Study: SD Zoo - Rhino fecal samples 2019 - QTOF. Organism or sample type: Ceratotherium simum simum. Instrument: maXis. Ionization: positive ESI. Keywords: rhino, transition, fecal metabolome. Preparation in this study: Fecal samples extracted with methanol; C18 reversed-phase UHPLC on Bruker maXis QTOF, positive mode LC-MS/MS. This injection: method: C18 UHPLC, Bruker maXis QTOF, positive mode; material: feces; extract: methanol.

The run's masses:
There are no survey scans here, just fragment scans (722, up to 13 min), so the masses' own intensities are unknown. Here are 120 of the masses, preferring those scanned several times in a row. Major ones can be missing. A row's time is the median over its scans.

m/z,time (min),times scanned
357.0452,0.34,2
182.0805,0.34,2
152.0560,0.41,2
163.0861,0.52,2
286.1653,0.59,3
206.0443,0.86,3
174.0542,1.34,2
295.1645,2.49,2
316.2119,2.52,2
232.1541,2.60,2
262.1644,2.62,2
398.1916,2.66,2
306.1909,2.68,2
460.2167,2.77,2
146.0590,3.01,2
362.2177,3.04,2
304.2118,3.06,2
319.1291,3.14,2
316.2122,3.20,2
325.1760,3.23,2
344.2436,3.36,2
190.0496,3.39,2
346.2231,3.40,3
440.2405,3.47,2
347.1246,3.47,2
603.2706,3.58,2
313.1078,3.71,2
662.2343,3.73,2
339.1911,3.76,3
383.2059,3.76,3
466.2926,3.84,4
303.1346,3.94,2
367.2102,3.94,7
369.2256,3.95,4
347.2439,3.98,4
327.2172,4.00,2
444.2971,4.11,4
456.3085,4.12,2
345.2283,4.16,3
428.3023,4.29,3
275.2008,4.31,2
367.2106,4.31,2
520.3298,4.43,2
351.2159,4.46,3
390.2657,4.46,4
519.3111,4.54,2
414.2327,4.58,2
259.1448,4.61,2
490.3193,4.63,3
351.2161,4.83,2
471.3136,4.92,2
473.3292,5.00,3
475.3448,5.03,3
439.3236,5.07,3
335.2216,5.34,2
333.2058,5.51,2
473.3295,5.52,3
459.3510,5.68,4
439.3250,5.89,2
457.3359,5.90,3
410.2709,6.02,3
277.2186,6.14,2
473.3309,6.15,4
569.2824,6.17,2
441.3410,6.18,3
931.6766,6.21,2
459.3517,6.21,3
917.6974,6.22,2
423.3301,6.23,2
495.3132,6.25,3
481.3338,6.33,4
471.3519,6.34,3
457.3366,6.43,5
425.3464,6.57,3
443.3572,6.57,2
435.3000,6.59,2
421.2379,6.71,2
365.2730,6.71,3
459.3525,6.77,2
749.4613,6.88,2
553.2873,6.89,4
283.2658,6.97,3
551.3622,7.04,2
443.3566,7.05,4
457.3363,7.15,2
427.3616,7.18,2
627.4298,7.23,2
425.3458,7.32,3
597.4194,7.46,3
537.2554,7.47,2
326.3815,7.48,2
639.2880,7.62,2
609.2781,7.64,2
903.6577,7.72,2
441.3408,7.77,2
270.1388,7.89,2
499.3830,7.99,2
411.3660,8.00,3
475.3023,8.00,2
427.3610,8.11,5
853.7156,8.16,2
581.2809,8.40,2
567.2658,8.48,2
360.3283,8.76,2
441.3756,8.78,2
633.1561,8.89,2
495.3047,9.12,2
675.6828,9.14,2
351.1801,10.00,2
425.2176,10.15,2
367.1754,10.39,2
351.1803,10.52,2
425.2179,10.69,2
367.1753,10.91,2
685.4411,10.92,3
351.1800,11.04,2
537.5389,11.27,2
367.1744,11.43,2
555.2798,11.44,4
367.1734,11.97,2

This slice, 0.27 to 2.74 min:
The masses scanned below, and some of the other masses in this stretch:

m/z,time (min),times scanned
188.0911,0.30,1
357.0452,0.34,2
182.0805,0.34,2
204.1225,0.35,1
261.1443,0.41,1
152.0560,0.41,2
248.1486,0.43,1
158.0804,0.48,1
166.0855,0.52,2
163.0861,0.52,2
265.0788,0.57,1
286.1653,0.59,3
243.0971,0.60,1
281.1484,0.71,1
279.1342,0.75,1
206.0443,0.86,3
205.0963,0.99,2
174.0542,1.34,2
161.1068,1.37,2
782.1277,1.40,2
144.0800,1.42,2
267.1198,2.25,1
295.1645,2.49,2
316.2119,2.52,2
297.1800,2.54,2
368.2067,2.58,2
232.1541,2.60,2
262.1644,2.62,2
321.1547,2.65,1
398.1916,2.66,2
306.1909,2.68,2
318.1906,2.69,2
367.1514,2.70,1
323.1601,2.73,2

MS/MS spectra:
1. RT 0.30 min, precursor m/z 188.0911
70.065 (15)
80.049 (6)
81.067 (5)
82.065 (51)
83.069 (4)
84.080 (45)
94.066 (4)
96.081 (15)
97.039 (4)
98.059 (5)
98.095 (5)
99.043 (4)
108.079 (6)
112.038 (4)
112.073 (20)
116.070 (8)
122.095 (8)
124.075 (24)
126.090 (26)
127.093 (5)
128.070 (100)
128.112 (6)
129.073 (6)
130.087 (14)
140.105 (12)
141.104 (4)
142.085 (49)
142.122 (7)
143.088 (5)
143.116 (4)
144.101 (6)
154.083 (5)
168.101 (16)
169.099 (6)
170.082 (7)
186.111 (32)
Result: Likely formula C8H13NO4 ([M+H]+, ion C8H14NO4+). (p = 0.84).
Ranked candidates for C8H13NO4 [M+H]+:
  1-(2-carboxyethyl)pyrrolidine-2-carboxylic acid, O=C(O)CCN1CCCC1C(=O)O (7%)
  6-(carboxymethyl)piperidine-2-carboxylic acid, O=C(O)CC1CCCC(C(=O)O)N1 (6%)
  not listed (87%)
Peak formulas, by exact mass:
  m/z 170.082 C8H12NO3+ (loss of H2O)
  m/z 144.101 C7H14NO2+ (loss of CO2)
  m/z 142.085 C7H12NO2+ (loss of CH2O2)
  m/z 130.087 C6H12NO2+ (loss of C2H2O2)
  m/z 128.070 C6H10NO2+ (loss of C2H4O2)
  m/z 126.090 C7H12NO+ (loss of CH2O3)
  m/z 124.075 C7H10NO+ (loss of CH2O2 + H2O)
  m/z 116.070 C5H10NO2+ (loss of C3H4O2)
  m/z 112.073 C6H10NO+ (loss of C2H4O3)
  m/z 108.079 C7H10N+ (loss of CH4O4)
  m/z 98.095 C6H12N+ (loss of C2H2O4)
  m/z 98.059 C5H8NO+ (loss of C3H6O3)
  m/z 96.081 C6H10N+ (loss of C2H4O4)
  m/z 84.080 C5H10N+
  m/z 82.065 C5H8N+
  m/z 80.049 C5H6N+
  m/z 70.065 C4H8N+

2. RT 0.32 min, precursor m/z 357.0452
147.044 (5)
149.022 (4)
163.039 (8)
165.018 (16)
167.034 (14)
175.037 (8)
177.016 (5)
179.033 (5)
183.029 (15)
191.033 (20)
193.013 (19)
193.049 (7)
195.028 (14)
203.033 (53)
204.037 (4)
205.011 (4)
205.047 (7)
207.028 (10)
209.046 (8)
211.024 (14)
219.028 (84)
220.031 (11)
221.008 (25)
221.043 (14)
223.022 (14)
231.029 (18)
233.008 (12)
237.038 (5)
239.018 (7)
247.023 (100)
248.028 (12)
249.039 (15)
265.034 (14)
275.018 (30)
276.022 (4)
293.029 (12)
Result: [M+H]+ of C14H12O11; probably Chebulic acid, O=C(O)CC(C(=O)O)C1c2c(cc(O)c(O)c2O)C(=O)OC1C(=O)O or a near isomer. (p = 0.76).
Ranked candidates for C14H12O11 [M+H]+:
  Chebulic acid, O=C(O)CC(C(=O)O)C1c2c(cc(O)c(O)c2O)C(=O)OC1C(=O)O (18%)
  O=COC1OC(=O)c2cc(O)c(O)c(O)c2C1C(CC(=O)O)C(=O)O (6%)
  O=COC(CC(=O)O)C1c2c(cc(O)c(O)c2O)C(=O)OC1C(=O)O (3%)
  not listed (73%)
Peak formulas, by exact mass:
  m/z 293.029 C13H9O8+ (loss of CH2O2 + H2O)
  m/z 275.018 C13H7O7+
  m/z 265.034 C12H9O7+ (loss of C2H4O4)
  m/z 249.039 C12H9O6+
  m/z 247.023 C12H7O6+
  m/z 239.018 C10H7O7+
  m/z 237.038 C11H9O6+
  m/z 231.029 C12H7O5+
  m/z 223.022 C10H7O6+
  m/z 221.043 C11H9O5+
  m/z 219.028 C11H7O5+
  m/z 211.024 C9H7O6+
  m/z 209.046 C10H9O5+
  m/z 207.028 C10H7O5+
  m/z 205.047 C11H9O4+
  m/z 203.033 C11H7O4+
  m/z 195.028 C9H7O5+
  m/z 193.049 C10H9O4+
  m/z 193.013 C9H5O5+
  m/z 191.033 C10H7O4+
  m/z 183.029 C8H7O5+
  m/z 179.033 C9H7O4+
  m/z 177.016 C9H5O4+
  m/z 175.037 C10H7O3+
  m/z 167.034 C8H7O4+
  m/z 165.018 C8H5O4+
  m/z 163.039 C9H7O3+
  m/z 147.044 C9H7O2+

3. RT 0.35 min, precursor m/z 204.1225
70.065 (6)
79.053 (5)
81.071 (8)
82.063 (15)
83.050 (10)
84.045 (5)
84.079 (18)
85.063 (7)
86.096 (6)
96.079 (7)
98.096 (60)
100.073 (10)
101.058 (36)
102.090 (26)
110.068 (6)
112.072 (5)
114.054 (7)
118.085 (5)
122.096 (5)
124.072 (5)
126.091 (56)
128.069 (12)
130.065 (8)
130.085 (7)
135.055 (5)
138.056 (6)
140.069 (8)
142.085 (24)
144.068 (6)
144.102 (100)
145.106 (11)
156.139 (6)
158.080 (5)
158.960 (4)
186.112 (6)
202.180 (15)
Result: The ion is C9H18NO4+. (p = 0.99).
Peak formulas, by exact mass:
  m/z 186.112 C9H16NO3+ (loss of H2O)
  m/z 158.080 C7H12NO3+ (loss of C2H6O)
  m/z 144.102 C7H14NO2+ (loss of C2H4O2)
  m/z 142.085 C7H12NO2+ (loss of C2H6O2)
  m/z 140.069 C7H10NO2+
  m/z 138.056 C7H8NO2+
  m/z 130.085 C6H12NO2+ (loss of C3H6O2)
  m/z 128.069 C6H10NO2+ (loss of C3H8O2)
  m/z 126.091 C7H12NO+ (loss of C2H6O3)
  m/z 122.096 C8H12N+
  m/z 118.085 C5H12NO2+ (loss of C4H6O2)
  m/z 114.054 C5H8NO2+ (loss of C4H10O2)
  m/z 102.090 C5H12NO+
  m/z 101.058 C5H9O2+
  m/z 98.096 C6H12N+
  m/z 96.079 C6H10N+
  m/z 86.096 C5H12N+
  m/z 85.063 C5H9O+
  m/z 84.079 C5H10N+
  m/z 84.045 C4H6NO+
  m/z 83.050 C5H7O+
  m/z 82.063 C5H8N+
  m/z 81.071 C6H9+
  m/z 79.053 C6H7+
  m/z 70.065 C4H8N+

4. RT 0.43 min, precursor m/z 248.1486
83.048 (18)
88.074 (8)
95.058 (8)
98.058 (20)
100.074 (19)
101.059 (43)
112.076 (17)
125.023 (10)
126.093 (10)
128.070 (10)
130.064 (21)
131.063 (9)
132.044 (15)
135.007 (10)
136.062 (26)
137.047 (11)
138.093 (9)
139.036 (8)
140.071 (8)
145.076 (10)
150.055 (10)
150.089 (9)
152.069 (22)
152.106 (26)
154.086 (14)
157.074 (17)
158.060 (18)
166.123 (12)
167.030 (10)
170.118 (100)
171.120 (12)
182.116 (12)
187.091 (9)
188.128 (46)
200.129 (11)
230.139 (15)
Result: Ion formula probably C11H22NO5+. (p = 0.83).
Peak formulas, by exact mass:
  m/z 230.139 C11H20NO4+ (loss of H2O)
  m/z 200.129 C10H18NO3+ (loss of CH4O2)
  m/z 188.128 C9H18NO3+ (loss of C2H4O2)
  m/z 182.116 C10H16NO2+
  m/z 170.118 C9H16NO2+ (loss of C2H6O3)
  m/z 166.123 C10H16NO+
  m/z 154.086 C8H12NO2+
  m/z 152.106 C9H14NO+
  m/z 152.069 C8H10NO2+
  m/z 150.089 C9H12NO+
  m/z 150.055 C8H8NO2+
  m/z 136.062 C4H10NO4+
  m/z 132.044 C8H6NO+
  m/z 130.064 C9H8N+
  m/z 128.070 C6H10NO2+
  m/z 126.093 C7H12NO+
  m/z 125.023 C6H5O3+
  m/z 112.076 C6H10NO+
  m/z 101.059 C5H9O2+
  m/z 100.074 C5H10NO+
  m/z 98.058 C5H8NO+
  m/z 88.074 C4H10NO+
  m/z 83.048 C5H7O+

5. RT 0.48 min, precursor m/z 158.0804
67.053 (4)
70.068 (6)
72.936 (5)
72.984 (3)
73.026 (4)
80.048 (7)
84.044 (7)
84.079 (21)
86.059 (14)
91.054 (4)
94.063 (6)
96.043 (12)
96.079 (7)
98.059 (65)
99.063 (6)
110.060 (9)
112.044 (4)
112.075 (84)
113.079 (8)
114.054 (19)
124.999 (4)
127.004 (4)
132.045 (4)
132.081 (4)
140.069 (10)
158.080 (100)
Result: The ion is C7H12NO3+. (p = 0.99).
Peak formulas, by exact mass:
  m/z 158.080 C7H12NO3+ precursor
  m/z 140.069 C7H10NO2+ (loss of H2O)
  m/z 114.054 C5H8NO2+ (loss of C2H4O)
  m/z 112.075 C6H10NO+ (loss of CH2O2)
  m/z 110.060 C6H8NO+ (loss of CH4O2)
  m/z 98.059 C5H8NO+ (loss of C2H4O2)
  m/z 96.079 C6H10N+ (loss of CH2O3)
  m/z 96.043 C5H6NO+ (loss of C2H6O2)
  m/z 94.063 C6H8N+ (loss of CH2O2 + H2O)
  m/z 86.059 C4H8NO+ (loss of C3H4O2)
  m/z 84.079 C5H10N+ (loss of C2H2O3)
  m/z 84.044 C4H6NO+ (loss of C3H6O2)
  m/z 80.048 C5H6N+ (loss of C2H6O3)
  m/z 73.026 C3H5O2+ (loss of C4H7NO)
  m/z 67.053 C5H7+ (loss of C2H5NO3)

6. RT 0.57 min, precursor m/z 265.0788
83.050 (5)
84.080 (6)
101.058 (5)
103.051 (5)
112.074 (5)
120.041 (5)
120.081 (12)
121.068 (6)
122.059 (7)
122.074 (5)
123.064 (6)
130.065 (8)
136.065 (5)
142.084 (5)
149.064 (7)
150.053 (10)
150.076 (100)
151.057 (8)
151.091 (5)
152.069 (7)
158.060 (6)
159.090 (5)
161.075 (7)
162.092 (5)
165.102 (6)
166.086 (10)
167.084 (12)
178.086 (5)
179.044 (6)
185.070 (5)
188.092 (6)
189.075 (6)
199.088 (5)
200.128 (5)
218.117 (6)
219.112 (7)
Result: Likely formula C10H14N2O5 ([M+Na]+, ion C10H14N2NaO5+). This ion alone may not settle the call. (p = 0.91).
Peak formulas, by exact mass:
  m/z 188.092 C8H14NO4+ (loss of C2NNaO)
  m/z 185.070 C9H10N2NaO+ (loss of CH4O4)
  m/z 178.086 C10H12NO2+ (loss of H2NNaO3)
  m/z 166.086 C9H12NO2+ (loss of CH2NNaO3)
  m/z 159.090 C8H12N2Na+
  m/z 150.076 C5H12NO4+
  m/z 130.065 C9H8N+
  m/z 123.064 C4H11O4+
  m/z 120.081 C8H10N+
  m/z 120.041 C5H7NNaO+
  m/z 101.058 C5H9O2+
  m/z 84.080 C5H10N+
  m/z 83.050 C5H7O+

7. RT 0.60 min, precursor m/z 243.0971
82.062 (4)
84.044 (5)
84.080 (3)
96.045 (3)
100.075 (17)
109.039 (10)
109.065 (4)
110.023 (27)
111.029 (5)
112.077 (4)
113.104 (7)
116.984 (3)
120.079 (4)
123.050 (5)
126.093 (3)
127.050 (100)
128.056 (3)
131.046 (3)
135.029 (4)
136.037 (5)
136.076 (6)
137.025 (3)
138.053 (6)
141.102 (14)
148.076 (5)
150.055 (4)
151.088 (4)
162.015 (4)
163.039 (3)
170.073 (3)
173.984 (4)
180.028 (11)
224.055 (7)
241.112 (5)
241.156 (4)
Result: Elutes with scan 6, and the two masses fit one molecule, C10H14N2O5, as [M+Na]+ there and [M+H]+ here. So this ion is probably C10H15N2O5+.
Ranked candidates for C10H14N2O5 [M+H]+:
  Cc1cn(CC2COC(CO)O2)c(=O)[nH]c1=O (8%)
  Thymidine, Cc1cn(C2CC(O)C(CO)O2)c(=O)[nH]c1=O (4%)
  Cc1cn(C2OCC(O)C2CO)c(=O)nc1O (3%)
  not listed (85%)
Peak formulas, by exact mass:
  m/z 180.028 C8H6NO4+
  m/z 150.055 C8H8NO2+ (loss of C2H7NO3)
  m/z 148.076 C9H10NO+ (loss of CH5NO4)
  m/z 141.102 C7H13N2O+
  m/z 138.053 C7H8NO2+
  m/z 136.076 C8H10NO+
  m/z 127.050 C5H7N2O2+
  m/z 120.079 C8H10N+
  m/z 110.023 C5H4NO2+
  m/z 109.039 C5H5N2O+
  m/z 100.075 C5H10NO+
  m/z 84.044 C4H6NO+

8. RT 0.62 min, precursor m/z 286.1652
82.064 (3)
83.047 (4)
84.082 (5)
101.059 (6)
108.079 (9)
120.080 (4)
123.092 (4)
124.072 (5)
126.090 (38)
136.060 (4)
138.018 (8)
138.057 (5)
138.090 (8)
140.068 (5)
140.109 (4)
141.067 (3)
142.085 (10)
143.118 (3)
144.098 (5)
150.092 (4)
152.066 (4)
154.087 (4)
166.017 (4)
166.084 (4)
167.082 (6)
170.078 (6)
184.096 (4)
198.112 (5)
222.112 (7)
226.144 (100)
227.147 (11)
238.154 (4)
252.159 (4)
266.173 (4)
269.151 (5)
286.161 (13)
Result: Ion formula probably C14H24NO5+. (p = 0.56).
Ranked candidates for C14H23NO5 [M+H]+:
  CC(=O)OCC1CCCN1C(=O)C(C)CC(C)C(=O)O (10%)
  not listed (90%)
Peak formulas, by exact mass:
  m/z 286.161 C14H24NO5+ precursor
  m/z 226.144 C12H20NO3+ (loss of C2H4O2)
  m/z 222.112 C12H16NO3+
  m/z 198.112 C10H16NO3+ (loss of C4H8O2)
  m/z 184.096 C9H14NO3+
  m/z 142.085 C7H12NO2+
  m/z 140.068 C7H10NO2+
  m/z 138.090 C8H12NO+
  m/z 138.018 C6H4NO3+
  m/z 136.060 C4H10NO4+
  m/z 126.090 C7H12NO+
  m/z 120.080 C8H10N+
  m/z 108.079 C7H10N+
  m/z 101.059 C5H9O2+
  m/z 84.082 C5H10N+

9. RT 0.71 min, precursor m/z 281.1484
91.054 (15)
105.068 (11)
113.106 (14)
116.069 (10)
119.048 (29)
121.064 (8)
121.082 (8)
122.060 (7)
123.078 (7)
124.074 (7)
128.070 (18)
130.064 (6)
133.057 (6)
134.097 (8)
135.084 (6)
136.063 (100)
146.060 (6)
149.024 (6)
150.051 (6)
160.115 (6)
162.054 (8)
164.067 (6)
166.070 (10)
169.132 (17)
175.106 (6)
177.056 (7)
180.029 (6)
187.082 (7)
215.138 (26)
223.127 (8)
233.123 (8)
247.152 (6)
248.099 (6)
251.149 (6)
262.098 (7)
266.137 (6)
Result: Candidate ion formulas, none certain: C14H21N2O4+, score 0.42. Low-mass fragments fit 116.069 C5H10NO2+, 113.106 C6H13N2+.

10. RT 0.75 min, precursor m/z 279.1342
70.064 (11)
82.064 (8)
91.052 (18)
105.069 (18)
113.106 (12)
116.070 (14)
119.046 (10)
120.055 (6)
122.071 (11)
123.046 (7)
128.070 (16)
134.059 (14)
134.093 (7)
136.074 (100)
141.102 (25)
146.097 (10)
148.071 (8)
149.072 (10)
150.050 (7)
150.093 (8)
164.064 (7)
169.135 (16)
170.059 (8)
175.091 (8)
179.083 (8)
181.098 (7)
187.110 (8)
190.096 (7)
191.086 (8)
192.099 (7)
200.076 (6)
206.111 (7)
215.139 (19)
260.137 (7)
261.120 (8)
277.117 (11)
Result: Ion formula probably C14H19N2O4+. This scan alone may not settle the call. (p = 0.68).
Peak formulas, by exact mass:
  m/z 261.120 C14H17N2O3+ (loss of H2O)
  m/z 192.099 C11H14NO2+ (loss of C3H5NO2)
  m/z 187.110 C13H15O+ (loss of CH4N2O3)
  m/z 181.098 C9H13N2O2+ (loss of C5H6O2)
  m/z 179.083 C9H11N2O2+
  m/z 170.059 C11H8NO+
  m/z 149.072 C8H9N2O+
  m/z 146.097 C10H12N+
  m/z 141.102 C7H13N2O+
  m/z 136.074 C8H10NO+
  m/z 134.059 C8H8NO+
  m/z 128.070 C6H10NO2+
  m/z 119.046 C3H7N2O3+
  m/z 116.070 C5H10NO2+
  m/z 113.106 C6H13N2+
  m/z 105.069 C8H9+
  m/z 91.052 C7H7+
  m/z 82.064 C5H8N+
  m/z 70.064 C4H8N+

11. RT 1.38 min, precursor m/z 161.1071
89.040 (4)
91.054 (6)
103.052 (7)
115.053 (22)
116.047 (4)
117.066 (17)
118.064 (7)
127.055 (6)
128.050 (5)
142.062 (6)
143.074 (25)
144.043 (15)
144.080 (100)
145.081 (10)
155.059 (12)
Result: [M+H]+ of C10H12N2, probably Tryptamine, NCCc1c[nH]c2ccccc12. (p = 0.83).
Ranked candidates for C10H12N2 [M+H]+:
  Tryptamine, NCCc1c[nH]c2ccccc12 (83%)
  not listed (17%)
Peak formulas, by exact mass:
  m/z 144.080 C10H10N+ (loss of NH3)
  m/z 118.064 C8H8N+ (loss of C2H5N)
  m/z 115.053 C9H7+ (loss of CH6N2)
  m/z 91.054 C7H7+ (loss of C3H6N2)

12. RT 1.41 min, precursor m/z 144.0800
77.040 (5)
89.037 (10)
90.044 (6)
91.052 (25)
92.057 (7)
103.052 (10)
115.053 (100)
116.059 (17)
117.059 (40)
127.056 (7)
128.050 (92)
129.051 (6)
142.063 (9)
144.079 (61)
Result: Comes out with scan 11, and together they fit one molecule, C10H12N2, as [M+H]+ there and [M+H-NH3]+ here. That would make the ion C10H10N+.
Peak formulas, by exact mass:
  m/z 144.079 C10H10N+ precursor
  m/z 128.050 C9H6N+ (loss of CH4)
  m/z 115.053 C9H7+ (loss of CH3N)
  m/z 103.052 C8H7+ (loss of C2H3N)
  m/z 91.052 C7H7+ (loss of C3H3N)
  m/z 89.037 C7H5+ (loss of C3H5N)
  m/z 77.040 C6H5+ (loss of C4H5N)

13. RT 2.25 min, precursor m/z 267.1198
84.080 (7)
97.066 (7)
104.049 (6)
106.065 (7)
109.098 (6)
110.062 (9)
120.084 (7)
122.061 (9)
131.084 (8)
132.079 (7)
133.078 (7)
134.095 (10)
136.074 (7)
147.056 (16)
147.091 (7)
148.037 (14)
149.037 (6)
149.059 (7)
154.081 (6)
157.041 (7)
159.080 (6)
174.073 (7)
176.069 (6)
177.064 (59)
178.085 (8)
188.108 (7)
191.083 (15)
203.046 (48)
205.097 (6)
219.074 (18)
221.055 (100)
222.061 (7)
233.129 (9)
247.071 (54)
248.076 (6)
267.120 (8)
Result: Low-mass fragments fit 84.080 C5H10N+.

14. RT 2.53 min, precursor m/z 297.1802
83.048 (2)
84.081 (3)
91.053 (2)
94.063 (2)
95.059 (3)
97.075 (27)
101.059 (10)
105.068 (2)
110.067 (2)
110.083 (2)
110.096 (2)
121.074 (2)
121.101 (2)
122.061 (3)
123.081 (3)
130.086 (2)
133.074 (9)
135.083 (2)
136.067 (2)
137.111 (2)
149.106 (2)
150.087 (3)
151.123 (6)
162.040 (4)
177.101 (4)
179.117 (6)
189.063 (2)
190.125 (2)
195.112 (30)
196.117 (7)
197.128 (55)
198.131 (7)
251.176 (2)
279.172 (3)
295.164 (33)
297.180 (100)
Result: Ion formula probably C15H25N2O4+. (p = 0.80).
Peak formulas, by exact mass:
  m/z 297.180 C15H25N2O4+ precursor
  m/z 279.172 C15H23N2O3+ (loss of H2O)
  m/z 251.176 C14H23N2O2+ (loss of CH2O2)
  m/z 197.128 C10H17N2O2+
  m/z 195.112 C10H15N2O2+
  m/z 179.117 C10H15N2O+
  m/z 177.101 C10H13N2O+
  m/z 151.123 C9H15N2+
  m/z 133.074 C8H9N2+
  m/z 123.081 C8H11O+
  m/z 122.061 C7H8NO+
  m/z 121.074 C7H9N2+
  m/z 101.059 C5H9O2+
  m/z 97.075 C5H9N2+
  m/z 95.059 C5H7N2+
  m/z 84.081 C5H10N+

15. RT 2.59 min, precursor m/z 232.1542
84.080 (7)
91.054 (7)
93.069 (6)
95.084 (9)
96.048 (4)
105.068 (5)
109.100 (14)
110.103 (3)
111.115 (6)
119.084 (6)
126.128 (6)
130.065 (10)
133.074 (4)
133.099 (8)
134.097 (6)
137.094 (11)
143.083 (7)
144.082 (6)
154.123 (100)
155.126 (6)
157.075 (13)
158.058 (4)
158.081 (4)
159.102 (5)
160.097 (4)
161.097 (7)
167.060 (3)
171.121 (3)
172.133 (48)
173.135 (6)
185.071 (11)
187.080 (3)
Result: The ion is C11H22NO4+. (p = 0.93).
Peak formulas, by exact mass:
  m/z 172.133 C9H18NO2+ (loss of C2H4O2)
  m/z 161.097 C11H13O+
  m/z 159.102 C8H15O3+ (loss of C3H7NO)
  m/z 154.123 C9H16NO+ (loss of C2H6O3)
  m/z 144.082 C10H10N+
  m/z 143.083 C11H11+
  m/z 137.094 C9H13O+
  m/z 134.097 C9H12N+
  m/z 133.099 C10H13+
  m/z 130.065 C9H8N+
  m/z 126.128 C8H16N+
  m/z 119.084 C9H11+
  m/z 111.115 C8H15+
  m/z 109.100 C8H13+
  m/z 105.068 C8H9+
  m/z 95.084 C7H11+
  m/z 93.069 C7H9+
  m/z 91.054 C7H7+
  m/z 84.080 C5H10N+

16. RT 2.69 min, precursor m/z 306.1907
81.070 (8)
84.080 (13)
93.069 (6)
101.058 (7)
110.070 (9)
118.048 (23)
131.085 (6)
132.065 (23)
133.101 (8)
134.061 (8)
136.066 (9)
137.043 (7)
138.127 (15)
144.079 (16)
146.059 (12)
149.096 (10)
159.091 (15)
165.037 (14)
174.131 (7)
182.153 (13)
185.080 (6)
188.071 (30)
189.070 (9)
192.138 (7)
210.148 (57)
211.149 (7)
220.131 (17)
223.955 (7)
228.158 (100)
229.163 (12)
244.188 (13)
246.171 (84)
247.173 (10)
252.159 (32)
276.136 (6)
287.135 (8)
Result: Likely formula C14H27NO6 ([M+H]+, ion C14H28NO6+). (p = 0.92).
Peak formulas, by exact mass:
  m/z 252.159 C14H22NO3+ (loss of 3 H2O)
  m/z 246.171 C12H24NO4+ (loss of C2H4O2)
  m/z 244.188 C13H26NO3+ (loss of CH2O3)
  m/z 228.158 C12H22NO3+ (loss of C2H6O3)
  m/z 220.131 C13H18NO2+
  m/z 210.148 C12H20NO2+
  m/z 192.138 C12H18NO+
  m/z 182.153 C11H20NO+
  m/z 165.037 C5H9O6+
  m/z 149.096 C10H13O+
  m/z 146.059 C9H8NO+
  m/z 144.079 C10H10N+
  m/z 138.127 C9H16N+
  m/z 137.043 C4H9O5+
  m/z 134.061 C8H8NO+
  m/z 133.101 C10H13+
  m/z 132.065 C5H10NO3+
  m/z 131.085 C10H11+
  m/z 118.048 C4H8NO3+
  m/z 101.058 C5H9O2+
  m/z 93.069 C7H9+
  m/z 84.080 C5H10N+
  m/z 81.070 C6H9+

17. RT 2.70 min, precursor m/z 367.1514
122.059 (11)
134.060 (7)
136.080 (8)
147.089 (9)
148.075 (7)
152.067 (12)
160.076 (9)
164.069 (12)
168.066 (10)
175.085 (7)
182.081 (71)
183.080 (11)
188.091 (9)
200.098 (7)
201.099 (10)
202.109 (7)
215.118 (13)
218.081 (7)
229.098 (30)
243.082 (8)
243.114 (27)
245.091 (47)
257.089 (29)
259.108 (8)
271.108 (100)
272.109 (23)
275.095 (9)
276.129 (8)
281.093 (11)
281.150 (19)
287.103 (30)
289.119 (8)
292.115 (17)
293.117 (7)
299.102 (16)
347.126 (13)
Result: Candidate ion formulas, none certain: C17H23N2O7+, score 0.08. Mass differences fit C3H2O3 to 281.150, C8H13NO5 to 164.069.

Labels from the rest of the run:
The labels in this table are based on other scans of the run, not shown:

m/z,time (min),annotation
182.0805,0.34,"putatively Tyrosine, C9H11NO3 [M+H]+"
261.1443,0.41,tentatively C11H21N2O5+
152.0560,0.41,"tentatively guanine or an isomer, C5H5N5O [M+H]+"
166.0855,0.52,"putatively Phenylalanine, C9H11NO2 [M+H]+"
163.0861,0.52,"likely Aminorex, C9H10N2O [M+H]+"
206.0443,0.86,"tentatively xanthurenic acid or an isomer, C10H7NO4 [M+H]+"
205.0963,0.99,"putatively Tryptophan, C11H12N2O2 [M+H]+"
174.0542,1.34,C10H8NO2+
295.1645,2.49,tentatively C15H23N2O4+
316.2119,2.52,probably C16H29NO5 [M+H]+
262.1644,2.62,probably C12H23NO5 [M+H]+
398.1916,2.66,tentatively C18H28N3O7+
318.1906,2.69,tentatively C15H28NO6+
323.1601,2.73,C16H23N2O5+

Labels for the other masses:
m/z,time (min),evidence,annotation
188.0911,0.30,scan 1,probably C8H13NO4 [M+H]+
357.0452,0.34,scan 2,"likely Chebulic acid or an isomer, C14H12O11 [M+H]+"
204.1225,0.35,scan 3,C9H18NO4+
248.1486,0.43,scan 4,tentatively C11H22NO5+
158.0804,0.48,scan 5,C7H12NO3+
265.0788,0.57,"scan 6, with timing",probably [M+Na]+ of the molecule that gives 243.0971 (C10H14N2O5)
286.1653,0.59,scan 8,tentatively C14H24NO5+
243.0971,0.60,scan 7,probably C10H14N2O5 [M+H]+
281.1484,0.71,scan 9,not assigned
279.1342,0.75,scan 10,tentatively C14H19N2O4+
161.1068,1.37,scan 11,"likely Tryptamine, C10H12N2 [M+H]+"
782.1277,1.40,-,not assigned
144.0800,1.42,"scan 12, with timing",probably [M+H-NH3]+ of the molecule that gives 161.1068 (likely Tryptamine)
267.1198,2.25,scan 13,not assigned
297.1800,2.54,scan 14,tentatively C15H25N2O4+
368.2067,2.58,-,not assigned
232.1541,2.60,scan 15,C11H22NO4+
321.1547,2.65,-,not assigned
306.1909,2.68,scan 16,probably C14H27NO6 [M+H]+
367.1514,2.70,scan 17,not assigned

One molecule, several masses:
- At 0.60 min, 2 masses probably come from one molecule, C10H14N2O5: 243.0971 [M+H]+ and 265.0788 [M+Na]+.
- At 1.37 min, 2 masses probably come from one molecule, likely Tryptamine (C10H12N2): 161.1068 [M+H]+ and 144.0800 [M+H-NH3]+.